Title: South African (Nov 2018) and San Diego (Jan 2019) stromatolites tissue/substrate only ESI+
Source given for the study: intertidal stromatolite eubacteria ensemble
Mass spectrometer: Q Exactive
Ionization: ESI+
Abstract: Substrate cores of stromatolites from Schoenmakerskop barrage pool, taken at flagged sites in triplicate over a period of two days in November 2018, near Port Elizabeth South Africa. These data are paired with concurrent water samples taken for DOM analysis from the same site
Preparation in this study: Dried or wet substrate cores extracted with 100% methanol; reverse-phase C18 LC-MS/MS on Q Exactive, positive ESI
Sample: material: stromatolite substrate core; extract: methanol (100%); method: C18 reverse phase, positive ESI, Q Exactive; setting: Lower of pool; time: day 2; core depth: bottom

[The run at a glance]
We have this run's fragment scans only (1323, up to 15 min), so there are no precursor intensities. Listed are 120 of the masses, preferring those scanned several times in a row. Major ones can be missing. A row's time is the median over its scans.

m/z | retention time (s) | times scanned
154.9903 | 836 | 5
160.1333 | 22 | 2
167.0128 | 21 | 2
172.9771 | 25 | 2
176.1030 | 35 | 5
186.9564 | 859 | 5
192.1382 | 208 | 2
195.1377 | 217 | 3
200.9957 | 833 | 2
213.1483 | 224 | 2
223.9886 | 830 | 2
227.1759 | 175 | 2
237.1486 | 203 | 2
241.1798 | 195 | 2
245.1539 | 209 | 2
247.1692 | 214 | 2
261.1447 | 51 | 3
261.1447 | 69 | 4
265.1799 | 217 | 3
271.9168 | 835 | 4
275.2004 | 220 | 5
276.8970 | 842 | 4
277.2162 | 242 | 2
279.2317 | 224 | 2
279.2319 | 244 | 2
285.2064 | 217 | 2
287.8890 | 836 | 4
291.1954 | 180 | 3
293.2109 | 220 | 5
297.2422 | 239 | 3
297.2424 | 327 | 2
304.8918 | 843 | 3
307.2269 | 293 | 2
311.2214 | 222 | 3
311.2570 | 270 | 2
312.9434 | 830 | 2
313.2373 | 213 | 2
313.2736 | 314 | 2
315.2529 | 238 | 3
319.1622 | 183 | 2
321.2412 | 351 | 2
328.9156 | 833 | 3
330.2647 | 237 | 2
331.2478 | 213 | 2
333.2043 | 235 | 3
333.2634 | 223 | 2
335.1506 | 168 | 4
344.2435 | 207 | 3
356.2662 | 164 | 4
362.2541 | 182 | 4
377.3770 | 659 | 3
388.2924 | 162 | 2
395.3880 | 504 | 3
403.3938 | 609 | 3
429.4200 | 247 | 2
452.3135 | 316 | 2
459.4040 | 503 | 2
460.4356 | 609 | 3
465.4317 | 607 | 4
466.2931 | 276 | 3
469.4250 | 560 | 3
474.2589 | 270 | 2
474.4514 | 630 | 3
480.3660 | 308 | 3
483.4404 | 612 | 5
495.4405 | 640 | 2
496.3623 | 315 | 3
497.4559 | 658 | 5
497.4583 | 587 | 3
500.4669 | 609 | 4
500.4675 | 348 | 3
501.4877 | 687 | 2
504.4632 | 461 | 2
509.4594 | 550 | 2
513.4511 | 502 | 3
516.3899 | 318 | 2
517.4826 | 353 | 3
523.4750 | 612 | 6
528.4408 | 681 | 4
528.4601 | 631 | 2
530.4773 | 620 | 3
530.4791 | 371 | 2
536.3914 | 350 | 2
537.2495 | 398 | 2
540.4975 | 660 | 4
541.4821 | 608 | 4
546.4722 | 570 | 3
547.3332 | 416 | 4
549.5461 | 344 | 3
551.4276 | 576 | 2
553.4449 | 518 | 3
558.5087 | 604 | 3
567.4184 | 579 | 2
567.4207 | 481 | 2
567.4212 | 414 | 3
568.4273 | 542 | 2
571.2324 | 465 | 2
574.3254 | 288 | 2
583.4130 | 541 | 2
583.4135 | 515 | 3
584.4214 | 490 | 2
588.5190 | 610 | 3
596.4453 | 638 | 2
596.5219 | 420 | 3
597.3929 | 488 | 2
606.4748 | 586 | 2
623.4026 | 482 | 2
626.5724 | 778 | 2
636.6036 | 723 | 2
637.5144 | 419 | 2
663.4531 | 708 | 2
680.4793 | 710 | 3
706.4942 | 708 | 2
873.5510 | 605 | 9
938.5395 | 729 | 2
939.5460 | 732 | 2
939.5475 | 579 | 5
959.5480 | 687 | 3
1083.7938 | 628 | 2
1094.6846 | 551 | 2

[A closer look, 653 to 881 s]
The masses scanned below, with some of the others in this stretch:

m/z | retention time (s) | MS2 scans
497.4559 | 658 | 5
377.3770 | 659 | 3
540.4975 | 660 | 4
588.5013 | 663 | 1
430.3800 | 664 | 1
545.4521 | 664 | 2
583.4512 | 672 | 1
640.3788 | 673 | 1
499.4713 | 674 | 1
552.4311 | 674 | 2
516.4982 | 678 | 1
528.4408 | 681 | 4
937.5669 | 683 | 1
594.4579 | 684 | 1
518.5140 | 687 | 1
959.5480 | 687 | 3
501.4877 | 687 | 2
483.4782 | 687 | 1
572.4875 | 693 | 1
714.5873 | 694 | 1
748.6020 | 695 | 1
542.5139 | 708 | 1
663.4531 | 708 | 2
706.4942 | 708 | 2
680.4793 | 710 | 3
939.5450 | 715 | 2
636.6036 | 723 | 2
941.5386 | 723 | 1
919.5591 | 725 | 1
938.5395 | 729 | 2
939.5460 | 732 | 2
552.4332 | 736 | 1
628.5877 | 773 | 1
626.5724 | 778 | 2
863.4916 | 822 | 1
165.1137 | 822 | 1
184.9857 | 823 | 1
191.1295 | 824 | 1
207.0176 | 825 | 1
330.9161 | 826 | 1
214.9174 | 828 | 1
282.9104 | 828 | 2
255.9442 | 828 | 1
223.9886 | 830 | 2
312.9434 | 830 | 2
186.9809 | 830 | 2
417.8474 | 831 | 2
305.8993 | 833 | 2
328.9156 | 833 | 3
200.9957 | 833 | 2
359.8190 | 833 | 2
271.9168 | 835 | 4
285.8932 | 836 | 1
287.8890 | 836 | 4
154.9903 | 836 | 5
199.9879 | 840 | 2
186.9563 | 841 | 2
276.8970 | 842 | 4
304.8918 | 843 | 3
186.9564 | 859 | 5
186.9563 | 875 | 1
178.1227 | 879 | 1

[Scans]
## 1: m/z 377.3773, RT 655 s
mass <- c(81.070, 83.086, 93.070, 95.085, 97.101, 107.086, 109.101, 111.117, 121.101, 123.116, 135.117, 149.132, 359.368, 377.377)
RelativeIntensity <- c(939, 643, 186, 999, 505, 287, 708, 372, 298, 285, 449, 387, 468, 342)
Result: Precursor ion composition C26H49O+; no structure assigned.
Annotated peaks:
  377.377 = C26H49O+ precursor
  359.368 = C26H47+ (loss of H2O)
  149.132 = C11H17+
  135.117 = C10H15+
  123.116 = C9H15+
  111.117 = C8H15+
  109.101 = C8H13+
  107.086 = C8H11+
  97.101 = C7H13+
  95.085 = C7H11+
  93.070 = C7H9+
  83.086 = C6H11+
  81.070 = C6H9+

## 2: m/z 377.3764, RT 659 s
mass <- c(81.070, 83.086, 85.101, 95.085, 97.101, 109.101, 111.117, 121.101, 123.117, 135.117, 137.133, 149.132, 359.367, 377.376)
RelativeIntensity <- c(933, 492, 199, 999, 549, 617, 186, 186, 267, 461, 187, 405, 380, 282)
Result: Precursor ion composition C26H49O+; no structure assigned.
Annotated peaks:
  377.376 = C26H49O+ precursor
  359.367 = C26H47+ (loss of H2O)
  149.132 = C11H17+
  137.133 = C10H17+
  135.117 = C10H15+
  123.117 = C9H15+
  111.117 = C8H15+
  109.101 = C8H13+
  97.101 = C7H13+
  95.085 = C7H11+
  85.101 = C6H13+
  83.086 = C6H11+
  81.070 = C6H9+

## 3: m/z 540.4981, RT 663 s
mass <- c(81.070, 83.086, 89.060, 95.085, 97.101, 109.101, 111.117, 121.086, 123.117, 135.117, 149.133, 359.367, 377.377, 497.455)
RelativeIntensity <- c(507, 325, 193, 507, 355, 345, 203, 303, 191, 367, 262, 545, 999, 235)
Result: Formula only (level 4): ion C33H66NO4+; adduct uncertain.
Annotated peaks:
  497.455 = C31H61O4+ (loss of C2H5N)
  377.377 = C26H49O+ (loss of C7H17NO3)
  149.133 = C11H17+
  135.117 = C10H15+
  123.117 = C9H15+
  111.117 = C8H15+
  109.101 = C8H13+
  97.101 = C7H13+
  95.085 = C7H11+
  83.086 = C6H11+
  81.070 = C6H9+

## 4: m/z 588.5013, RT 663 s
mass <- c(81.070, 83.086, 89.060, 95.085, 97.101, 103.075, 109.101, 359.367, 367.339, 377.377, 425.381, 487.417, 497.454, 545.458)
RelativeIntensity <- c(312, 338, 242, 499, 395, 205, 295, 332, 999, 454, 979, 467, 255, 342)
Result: Best ion formula, uncertain: C34H70NO4S+. (p = 0.59).
Annotated peaks:
  545.458 = C32H65O4S+ (loss of C2H5N)
  487.417 = C29H59O3S+ (loss of C5H11NO)
  425.381 = C27H53OS+ (loss of C7H17NO3)
  377.377 = C26H49O+
  367.339 = C24H47S+
  109.101 = C8H13+
  103.075 = C5H11O2+
  97.101 = C7H13+
  95.085 = C7H11+
  83.086 = C6H11+
  81.070 = C6H9+

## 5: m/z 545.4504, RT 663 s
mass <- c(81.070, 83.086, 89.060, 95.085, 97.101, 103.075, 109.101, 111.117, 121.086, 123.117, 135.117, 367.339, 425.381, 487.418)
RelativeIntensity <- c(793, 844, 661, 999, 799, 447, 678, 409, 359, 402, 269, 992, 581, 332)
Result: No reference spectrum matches. No formula scored well. By mass alone: 135.117 C10H15+, 123.117 C9H15+, 111.117 C8H15+, 109.101 C8H13+, 103.075 C5H11O2+, 97.101 C7H13+, 95.085 C7H11+, 89.060 C4H9O2+, 83.086 C6H11+, 81.070 C6H9+. Possible markers: 89.060 (polyethylene glycol unit).

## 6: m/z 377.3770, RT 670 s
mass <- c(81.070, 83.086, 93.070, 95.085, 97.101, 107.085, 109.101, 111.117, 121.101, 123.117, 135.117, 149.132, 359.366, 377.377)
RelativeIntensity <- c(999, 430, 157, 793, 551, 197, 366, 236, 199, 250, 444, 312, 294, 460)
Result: Precursor ion composition C26H49O+; no structure assigned.
Annotated peaks:
  377.377 = C26H49O+ precursor
  359.366 = C26H47+ (loss of H2O)
  149.132 = C11H17+
  135.117 = C10H15+
  123.117 = C9H15+
  111.117 = C8H15+
  109.101 = C8H13+
  107.085 = C8H11+
  97.101 = C7H13+
  95.085 = C7H11+
  93.070 = C7H9+
  83.086 = C6H11+
  81.070 = C6H9+

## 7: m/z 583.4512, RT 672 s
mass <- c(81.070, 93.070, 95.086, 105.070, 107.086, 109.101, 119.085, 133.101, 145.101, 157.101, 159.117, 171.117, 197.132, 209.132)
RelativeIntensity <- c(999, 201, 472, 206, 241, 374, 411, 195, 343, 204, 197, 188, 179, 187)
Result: Formula only (level 4): ion C41H59O2+; adduct uncertain.
Annotated peaks:
  209.132 = C16H17+
  197.132 = C15H17+
  171.117 = C13H15+
  159.117 = C12H15+
  157.101 = C12H13+
  145.101 = C11H13+
  133.101 = C10H13+
  119.085 = C9H11+
  109.101 = C8H13+
  107.086 = C8H11+
  105.070 = C8H9+
  95.086 = C7H11+
  93.070 = C7H9+
  81.070 = C6H9+

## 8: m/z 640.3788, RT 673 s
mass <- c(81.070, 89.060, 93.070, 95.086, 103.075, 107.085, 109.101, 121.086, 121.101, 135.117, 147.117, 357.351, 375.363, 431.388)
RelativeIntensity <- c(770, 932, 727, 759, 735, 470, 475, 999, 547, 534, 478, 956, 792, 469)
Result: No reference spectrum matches. Candidate ion formulas, none certain: C32H54N3O10+, score 0.17. By mass alone: 147.117 C11H15+, 135.117 C10H15+, 109.101 C8H13+, 107.085 C8H11+, 103.075 C5H11O2+, 95.086 C7H11+, 93.070 C7H9+, 89.060 C4H9O2+, 81.070 C6H9+. Possible markers: 89.060 (polyethylene glycol unit).

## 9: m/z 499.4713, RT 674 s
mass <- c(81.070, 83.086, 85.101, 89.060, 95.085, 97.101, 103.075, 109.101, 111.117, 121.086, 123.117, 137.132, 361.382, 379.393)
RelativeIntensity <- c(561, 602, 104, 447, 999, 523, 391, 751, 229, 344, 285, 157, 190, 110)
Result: Best ion formula, uncertain: C31H63O4+. (p = 0.57).
Annotated peaks:
  379.393 = C26H51O+ (loss of C5H12O3)
  137.132 = C10H17+
  123.117 = C9H15+
  111.117 = C8H15+
  109.101 = C8H13+
  103.075 = C5H11O2+
  97.101 = C7H13+
  95.085 = C7H11+
  85.101 = C6H13+
  83.086 = C6H11+
  81.070 = C6H9+

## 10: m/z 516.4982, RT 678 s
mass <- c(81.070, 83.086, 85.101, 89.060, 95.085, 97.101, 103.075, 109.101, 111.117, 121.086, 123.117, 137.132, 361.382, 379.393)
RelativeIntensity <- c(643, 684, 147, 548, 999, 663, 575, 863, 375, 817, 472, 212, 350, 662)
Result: C31H66NO4+; most likely C31H62O4 as [M+NH4]+. No structure assigned. (p = 0.96).
Annotated peaks:
  137.132 = C10H17+
  123.117 = C9H15+
  111.117 = C8H15+
  109.101 = C8H13+
  103.075 = C5H11O2+
  97.101 = C7H13+
  95.085 = C7H11+
  85.101 = C6H13+
  83.086 = C6H11+
  81.070 = C6H9+

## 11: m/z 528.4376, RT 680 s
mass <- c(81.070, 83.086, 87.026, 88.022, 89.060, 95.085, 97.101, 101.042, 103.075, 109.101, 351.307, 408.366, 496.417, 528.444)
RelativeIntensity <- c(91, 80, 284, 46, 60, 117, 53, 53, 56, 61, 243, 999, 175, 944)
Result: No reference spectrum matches. No formula scored well. By mass alone: 109.101 C8H13+, 103.075 C5H11O2+, 97.101 C7H13+, 95.085 C7H11+, 89.060 C4H9O2+, 83.086 C6H11+, 81.070 C6H9+.

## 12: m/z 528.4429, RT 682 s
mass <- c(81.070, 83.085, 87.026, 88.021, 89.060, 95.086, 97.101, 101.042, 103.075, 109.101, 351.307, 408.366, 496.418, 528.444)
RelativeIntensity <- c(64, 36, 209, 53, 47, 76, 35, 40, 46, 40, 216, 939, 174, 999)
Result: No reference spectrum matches. Candidate ion formulas, none certain: C31H62NO3S+, score 0.23. Losses from the precursor: CH4O to 496.418. By mass alone: 95.086 C7H11+, 81.070 C6H9+.

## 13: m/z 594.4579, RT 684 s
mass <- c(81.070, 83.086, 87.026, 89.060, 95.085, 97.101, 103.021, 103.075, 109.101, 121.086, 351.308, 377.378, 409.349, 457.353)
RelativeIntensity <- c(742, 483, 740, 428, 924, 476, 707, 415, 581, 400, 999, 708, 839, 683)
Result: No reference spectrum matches. No formula scored well. By mass alone: 109.101 C8H13+, 103.075 C5H11O2+, 97.101 C7H13+, 95.085 C7H11+, 89.060 C4H9O2+, 83.086 C6H11+, 81.070 C6H9+. Possible markers: 89.060 (polyethylene glycol unit).

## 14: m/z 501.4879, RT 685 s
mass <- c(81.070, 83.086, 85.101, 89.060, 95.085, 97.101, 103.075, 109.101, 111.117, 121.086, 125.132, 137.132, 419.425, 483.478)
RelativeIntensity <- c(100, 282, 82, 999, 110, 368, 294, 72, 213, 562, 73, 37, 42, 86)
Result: The ion is C31H65O4+. (p = 0.96).
Annotated peaks:
  483.478 = C31H63O3+ (loss of H2O)
  419.425 = C29H55O+
  125.132 = C9H17+
  111.117 = C8H15+
  109.101 = C8H13+
  103.075 = C5H11O2+
  97.101 = C7H13+
  95.085 = C7H11+
  85.101 = C6H13+
  83.086 = C6H11+
  81.070 = C6H9+

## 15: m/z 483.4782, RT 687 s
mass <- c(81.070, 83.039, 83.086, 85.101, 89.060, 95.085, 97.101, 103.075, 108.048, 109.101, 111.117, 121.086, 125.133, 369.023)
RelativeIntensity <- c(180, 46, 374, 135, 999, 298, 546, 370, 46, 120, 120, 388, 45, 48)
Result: Best ion formula, uncertain: C31H63O3+. Another ion of the same compound would help confirm this. (p = 0.56).
Annotated peaks:
  125.133 = C9H17+
  111.117 = C8H15+
  109.101 = C8H13+
  103.075 = C5H11O2+
  97.101 = C7H13+
  95.085 = C7H11+
  85.101 = C6H13+
  83.086 = C6H11+
  81.070 = C6H9+

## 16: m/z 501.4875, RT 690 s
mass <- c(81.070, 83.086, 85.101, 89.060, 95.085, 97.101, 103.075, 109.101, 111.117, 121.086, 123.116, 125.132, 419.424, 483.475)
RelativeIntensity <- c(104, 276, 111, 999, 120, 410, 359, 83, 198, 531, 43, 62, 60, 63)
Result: The ion is C31H65O4+. (p = 0.96).
Annotated peaks:
  483.475 = C31H63O3+ (loss of H2O)
  419.424 = C29H55O+
  125.132 = C9H17+
  123.116 = C9H15+
  111.117 = C8H15+
  109.101 = C8H13+
  103.075 = C5H11O2+
  97.101 = C7H13+
  95.085 = C7H11+
  85.101 = C6H13+
  83.086 = C6H11+
  81.070 = C6H9+

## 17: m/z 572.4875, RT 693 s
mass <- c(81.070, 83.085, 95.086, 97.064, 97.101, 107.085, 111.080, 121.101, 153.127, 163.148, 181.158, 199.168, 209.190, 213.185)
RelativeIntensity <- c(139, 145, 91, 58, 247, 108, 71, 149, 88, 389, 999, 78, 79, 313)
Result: Best ion formula, uncertain: C33H66NO6+. (p = 0.62).
Annotated peaks:
  213.185 = C13H25O2+
  209.190 = C14H25O+
  181.158 = C12H21O+
  163.148 = C12H19+
  153.127 = C10H17O+
  111.080 = C7H11O+
  107.085 = C8H11+
  97.101 = C7H13+
  97.064 = C6H9O+
  95.086 = C7H11+
  83.085 = C6H11+
  81.070 = C6H9+

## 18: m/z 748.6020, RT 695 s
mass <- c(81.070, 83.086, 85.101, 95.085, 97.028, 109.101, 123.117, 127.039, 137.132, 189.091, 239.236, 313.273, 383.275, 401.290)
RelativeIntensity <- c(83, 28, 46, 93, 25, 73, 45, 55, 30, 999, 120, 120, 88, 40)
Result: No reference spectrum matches. No formula scored well. By mass alone: 127.039 C6H7O3+, 109.101 C8H13+, 95.085 C7H11+, 81.070 C6H9+.

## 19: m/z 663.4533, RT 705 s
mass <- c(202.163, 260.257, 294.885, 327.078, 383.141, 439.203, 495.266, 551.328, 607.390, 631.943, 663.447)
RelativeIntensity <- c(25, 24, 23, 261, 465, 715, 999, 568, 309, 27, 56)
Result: Tris(2,4-di-tert-butylphenyl)phosphate, C42H63O4P, [M+H]+, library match (level 2). SMILES CC(C)(C)c1ccc(OP(=O)(Oc2ccc(C(C)(C)C)cc2C(C)(C)C)Oc2ccc(C(C)(C)C)cc2C(C)(C)C)c(C(C)(C)C)c1.
Annotated peaks:
  663.447 = C42H64O4P+ precursor
  607.390 = C38H56O4P+ (loss of C4H8)
  551.328 = C34H48O4P+ (loss of C8H16)
  495.266 = C30H40O4P+ (loss of C12H24)
  439.203 = C26H32O4P+
  383.141 = C22H24O4P+

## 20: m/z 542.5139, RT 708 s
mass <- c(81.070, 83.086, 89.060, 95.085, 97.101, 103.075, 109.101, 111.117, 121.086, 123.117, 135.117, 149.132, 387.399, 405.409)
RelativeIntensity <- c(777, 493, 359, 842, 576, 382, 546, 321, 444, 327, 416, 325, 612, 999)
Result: Best ion formula, uncertain: C33H68NO4+. (p = 0.57).
Annotated peaks:
  149.132 = C11H17+
  135.117 = C10H15+
  123.117 = C9H15+
  111.117 = C8H15+
  109.101 = C8H13+
  103.075 = C5H11O2+
  97.101 = C7H13+
  95.085 = C7H11+
  83.086 = C6H11+
  81.070 = C6H9+

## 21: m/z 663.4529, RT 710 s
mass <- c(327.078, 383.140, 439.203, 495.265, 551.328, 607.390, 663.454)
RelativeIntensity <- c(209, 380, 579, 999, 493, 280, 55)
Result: Level 2: Tris(2,4-di-tert-butylphenyl)phosphate | C42H63O4P | [M+H]+ | CC(C)(C)c1ccc(OP(=O)(Oc2ccc(C(C)(C)C)cc2C(C)(C)C)Oc2ccc(C(C)(C)C)cc2C(C)(C)C)c(C(C)(C)C)c1.
Annotated peaks:
  663.454 = C42H64O4P+ precursor
  607.390 = C38H56O4P+ (loss of C4H8)
  551.328 = C34H48O4P+ (loss of C8H16)
  495.265 = C30H40O4P+ (loss of C12H24)
  439.203 = C26H32O4P+
  383.140 = C22H24O4P+

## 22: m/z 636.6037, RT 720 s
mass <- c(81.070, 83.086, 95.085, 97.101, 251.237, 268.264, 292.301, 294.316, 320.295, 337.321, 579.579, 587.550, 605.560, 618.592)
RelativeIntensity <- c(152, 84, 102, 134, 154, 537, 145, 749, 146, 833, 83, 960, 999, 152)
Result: Level 4: C39H77N3O3 | [M+H]+.
Annotated peaks:
  618.592 = C39H76N3O2+ (loss of H2O)
  605.560 = C38H73N2O3+ (loss of CH5N)
  587.550 = C38H71N2O2+
  337.321 = C21H41N2O+
  320.295 = C21H38NO+
  294.316 = C20H40N+
  292.301 = C20H38N+
  268.264 = C17H34NO+
  251.237 = C17H31O+
  97.101 = C7H13+
  95.085 = C7H11+
  83.086 = C6H11+
  81.070 = C6H9+

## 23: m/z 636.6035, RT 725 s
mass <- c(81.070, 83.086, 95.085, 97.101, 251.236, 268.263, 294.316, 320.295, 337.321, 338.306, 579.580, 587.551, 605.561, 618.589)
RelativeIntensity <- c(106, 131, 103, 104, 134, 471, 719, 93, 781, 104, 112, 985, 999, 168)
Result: Formula C39H77N3O3 ([M+H]+), rings plus double bonds: 3. No structure assigned.
Annotated peaks:
  605.561 = C38H73N2O3+ (loss of CH5N)
  587.551 = C38H71N2O2+
  579.580 = C37H75N2O2+ (loss of C2H3NO)
  338.306 = C21H40NO2+
  337.321 = C21H41N2O+
  320.295 = C21H38NO+
  294.316 = C20H40N+
  268.263 = C17H34NO+
  251.236 = C17H31O+
  97.101 = C7H13+
  95.085 = C7H11+
  83.086 = C6H11+
  81.070 = C6H9+

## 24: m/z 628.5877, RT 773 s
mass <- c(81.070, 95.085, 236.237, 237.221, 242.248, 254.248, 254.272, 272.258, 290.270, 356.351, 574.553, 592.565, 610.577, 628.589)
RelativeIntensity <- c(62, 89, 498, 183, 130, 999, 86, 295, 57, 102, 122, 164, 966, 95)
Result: C38H78NO5+; most likely C38H77NO5 as [M+H]+. No structure assigned. (p = 0.97).
Annotated peaks:
  628.589 = C38H78NO5+ precursor
  610.577 = C38H76NO4+ (loss of H2O)
  592.565 = C38H74NO3+ (loss of 2 H2O)
  574.553 = C38H72NO2+ (loss of 3 H2O)
  290.270 = C16H36NO3+
  272.258 = C16H34NO2+
  254.248 = C16H32NO+
  242.248 = C15H32NO+
  237.221 = C16H29O+
  236.237 = C16H30N+
  95.085 = C7H11+
  81.070 = C6H9+

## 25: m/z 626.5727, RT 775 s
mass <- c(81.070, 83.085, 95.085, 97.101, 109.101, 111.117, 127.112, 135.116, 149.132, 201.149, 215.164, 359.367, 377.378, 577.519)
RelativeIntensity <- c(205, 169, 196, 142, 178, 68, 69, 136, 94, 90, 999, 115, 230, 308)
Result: C38H76NO5+; most likely C38H72O5 as [M+NH4]+. No structure assigned. (p = 0.99).
Annotated peaks:
  577.519 = C37H69O4+
  377.378 = C26H49O+
  215.164 = C12H23O3+
  201.149 = C11H21O3+
  149.132 = C11H17+
  135.116 = C10H15+
  127.112 = C8H15O+
  111.117 = C8H15+
  109.101 = C8H13+
  97.101 = C7H13+
  95.085 = C7H11+
  83.085 = C6H11+
  81.070 = C6H9+

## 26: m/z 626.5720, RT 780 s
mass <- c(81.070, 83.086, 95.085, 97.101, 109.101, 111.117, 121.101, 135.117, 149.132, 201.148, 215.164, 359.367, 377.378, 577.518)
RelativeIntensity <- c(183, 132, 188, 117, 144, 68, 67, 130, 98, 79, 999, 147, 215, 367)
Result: C38H76NO5+; most likely C38H72O5 as [M+NH4]+. No structure assigned. (p = 0.99).
Annotated peaks:
  577.518 = C37H69O4+
  377.378 = C26H49O+
  215.164 = C12H23O3+
  201.148 = C11H21O3+
  149.132 = C11H17+
  135.117 = C10H15+
  111.117 = C8H15+
  109.101 = C8H13+
  97.101 = C7H13+
  95.085 = C7H11+
  83.086 = C6H11+
  81.070 = C6H9+

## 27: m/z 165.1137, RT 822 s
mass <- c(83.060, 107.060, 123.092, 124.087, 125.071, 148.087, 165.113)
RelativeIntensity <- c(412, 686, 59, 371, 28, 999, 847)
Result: The ion is C8H13N4+. (p = 1.00).
Annotated peaks:
  165.113 = C8H13N4+ precursor
  148.087 = C8H10N3+ (loss of NH3)
  124.087 = C6H10N3+ (loss of C2H3N)
  123.092 = C7H11N2+ (loss of CH2N2)
  107.060 = C6H7N2+ (loss of C2H6N2)
  83.060 = C4H7N2+ (loss of C4H6N2)

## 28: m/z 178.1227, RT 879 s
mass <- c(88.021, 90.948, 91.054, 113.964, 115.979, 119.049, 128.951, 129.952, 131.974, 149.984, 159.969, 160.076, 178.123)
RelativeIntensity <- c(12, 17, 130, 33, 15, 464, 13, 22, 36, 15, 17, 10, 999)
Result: The ion is C11H16NO+. (p = 1.00).
Annotated peaks:
  178.123 = C11H16NO+ precursor
  119.049 = C8H7O+ (loss of C3H9N)
  91.054 = C7H7+ (loss of C4H9NO)
Ranked candidates for C11H16NO [M]+:
  [(E)-2-(4-hydroxyphenyl)ethenyl]-trimethylazanium, C[N+](C)(C)C=Cc1ccc(O)cc1 0.12
  trimethyl(phenacyl)azanium, C[N+](C)(C)CC(=O)c1ccccc1 0.10
  trimethyl-(4-methylbenzoyl)azanium, Cc1ccc(C(=O)[N+](C)(C)C)cc1 0.06
  (2-formylphenyl)methyl-trimethylazanium, C[N+](C)(C)Cc1ccccc1C=O 0.05
  something else 0.67

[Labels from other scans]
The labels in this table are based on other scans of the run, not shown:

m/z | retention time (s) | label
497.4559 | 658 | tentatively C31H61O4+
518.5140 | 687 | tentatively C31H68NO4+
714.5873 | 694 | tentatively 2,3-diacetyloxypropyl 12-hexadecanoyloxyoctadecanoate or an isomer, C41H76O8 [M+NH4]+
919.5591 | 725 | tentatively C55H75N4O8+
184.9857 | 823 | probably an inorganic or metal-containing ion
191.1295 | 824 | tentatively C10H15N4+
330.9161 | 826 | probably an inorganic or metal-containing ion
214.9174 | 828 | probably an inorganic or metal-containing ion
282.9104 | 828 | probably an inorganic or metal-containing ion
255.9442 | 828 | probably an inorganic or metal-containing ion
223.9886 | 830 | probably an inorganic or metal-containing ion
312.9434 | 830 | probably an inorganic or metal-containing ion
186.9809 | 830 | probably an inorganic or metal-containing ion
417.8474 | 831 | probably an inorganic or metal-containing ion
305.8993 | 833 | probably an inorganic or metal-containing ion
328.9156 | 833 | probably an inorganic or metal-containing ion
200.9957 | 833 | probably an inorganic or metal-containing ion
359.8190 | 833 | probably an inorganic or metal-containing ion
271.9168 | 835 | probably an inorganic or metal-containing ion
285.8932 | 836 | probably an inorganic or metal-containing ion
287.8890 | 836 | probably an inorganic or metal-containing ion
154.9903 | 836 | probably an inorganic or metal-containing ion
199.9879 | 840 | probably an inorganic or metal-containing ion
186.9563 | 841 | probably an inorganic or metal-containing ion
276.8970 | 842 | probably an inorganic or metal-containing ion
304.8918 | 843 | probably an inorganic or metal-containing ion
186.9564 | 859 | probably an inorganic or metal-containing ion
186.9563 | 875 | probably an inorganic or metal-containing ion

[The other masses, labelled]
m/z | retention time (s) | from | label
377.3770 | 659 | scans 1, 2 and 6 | C26H49O+
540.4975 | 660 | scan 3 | C33H66NO4+
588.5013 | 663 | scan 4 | tentatively C34H70NO4S+
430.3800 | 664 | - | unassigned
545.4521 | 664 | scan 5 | unassigned
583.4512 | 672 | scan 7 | C41H59O2+
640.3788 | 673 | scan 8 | unassigned
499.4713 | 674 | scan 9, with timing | probably [M+H]+ of the molecule that gives 516.4982 (C31H62O4)
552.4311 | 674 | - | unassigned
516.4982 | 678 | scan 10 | probably C31H62O4 [M+NH4]+
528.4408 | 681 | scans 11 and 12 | unassigned
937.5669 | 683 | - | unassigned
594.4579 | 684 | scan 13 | unassigned
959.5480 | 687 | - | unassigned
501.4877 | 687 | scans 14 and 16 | C31H65O4+
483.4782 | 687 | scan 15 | tentatively C31H63O3+
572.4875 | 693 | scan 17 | tentatively C33H66NO6+
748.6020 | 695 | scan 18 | unassigned
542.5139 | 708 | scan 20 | tentatively C33H68NO4+
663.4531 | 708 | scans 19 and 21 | putatively Tris(2,4-di-tert-butylphenyl)phosphate, C42H63O4P [M+H]+, usually a lab contaminant
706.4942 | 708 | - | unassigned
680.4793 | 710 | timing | probably [M+NH4]+ of the molecule that gives 663.4531 (putatively Tris(2,4-di-tert-butylphenyl)phosphate), usually a lab contaminant
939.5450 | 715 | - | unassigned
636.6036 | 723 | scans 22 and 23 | probably C39H77N3O3 [M+H]+
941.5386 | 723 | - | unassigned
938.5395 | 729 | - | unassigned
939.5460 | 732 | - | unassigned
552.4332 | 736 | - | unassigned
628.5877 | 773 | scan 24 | probably C38H77NO5 [M+H]+
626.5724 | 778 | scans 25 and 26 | probably C38H72O5 [M+NH4]+
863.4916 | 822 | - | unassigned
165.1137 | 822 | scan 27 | C8H13N4+
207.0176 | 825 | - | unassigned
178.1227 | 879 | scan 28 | C11H16NO+

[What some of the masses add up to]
- At 678 s, 2 masses probably come from one molecule, C31H62O4: 516.4982 [M+NH4]+ and 499.4713 [M+H]+.
- At 708 s, 2 masses probably come from one molecule, putatively Tris(2,4-di-tert-butylphenyl)phosphate (C42H63O4P), usually a lab contaminant: 663.4531 [M+H]+ and 680.4793 [M+NH4]+.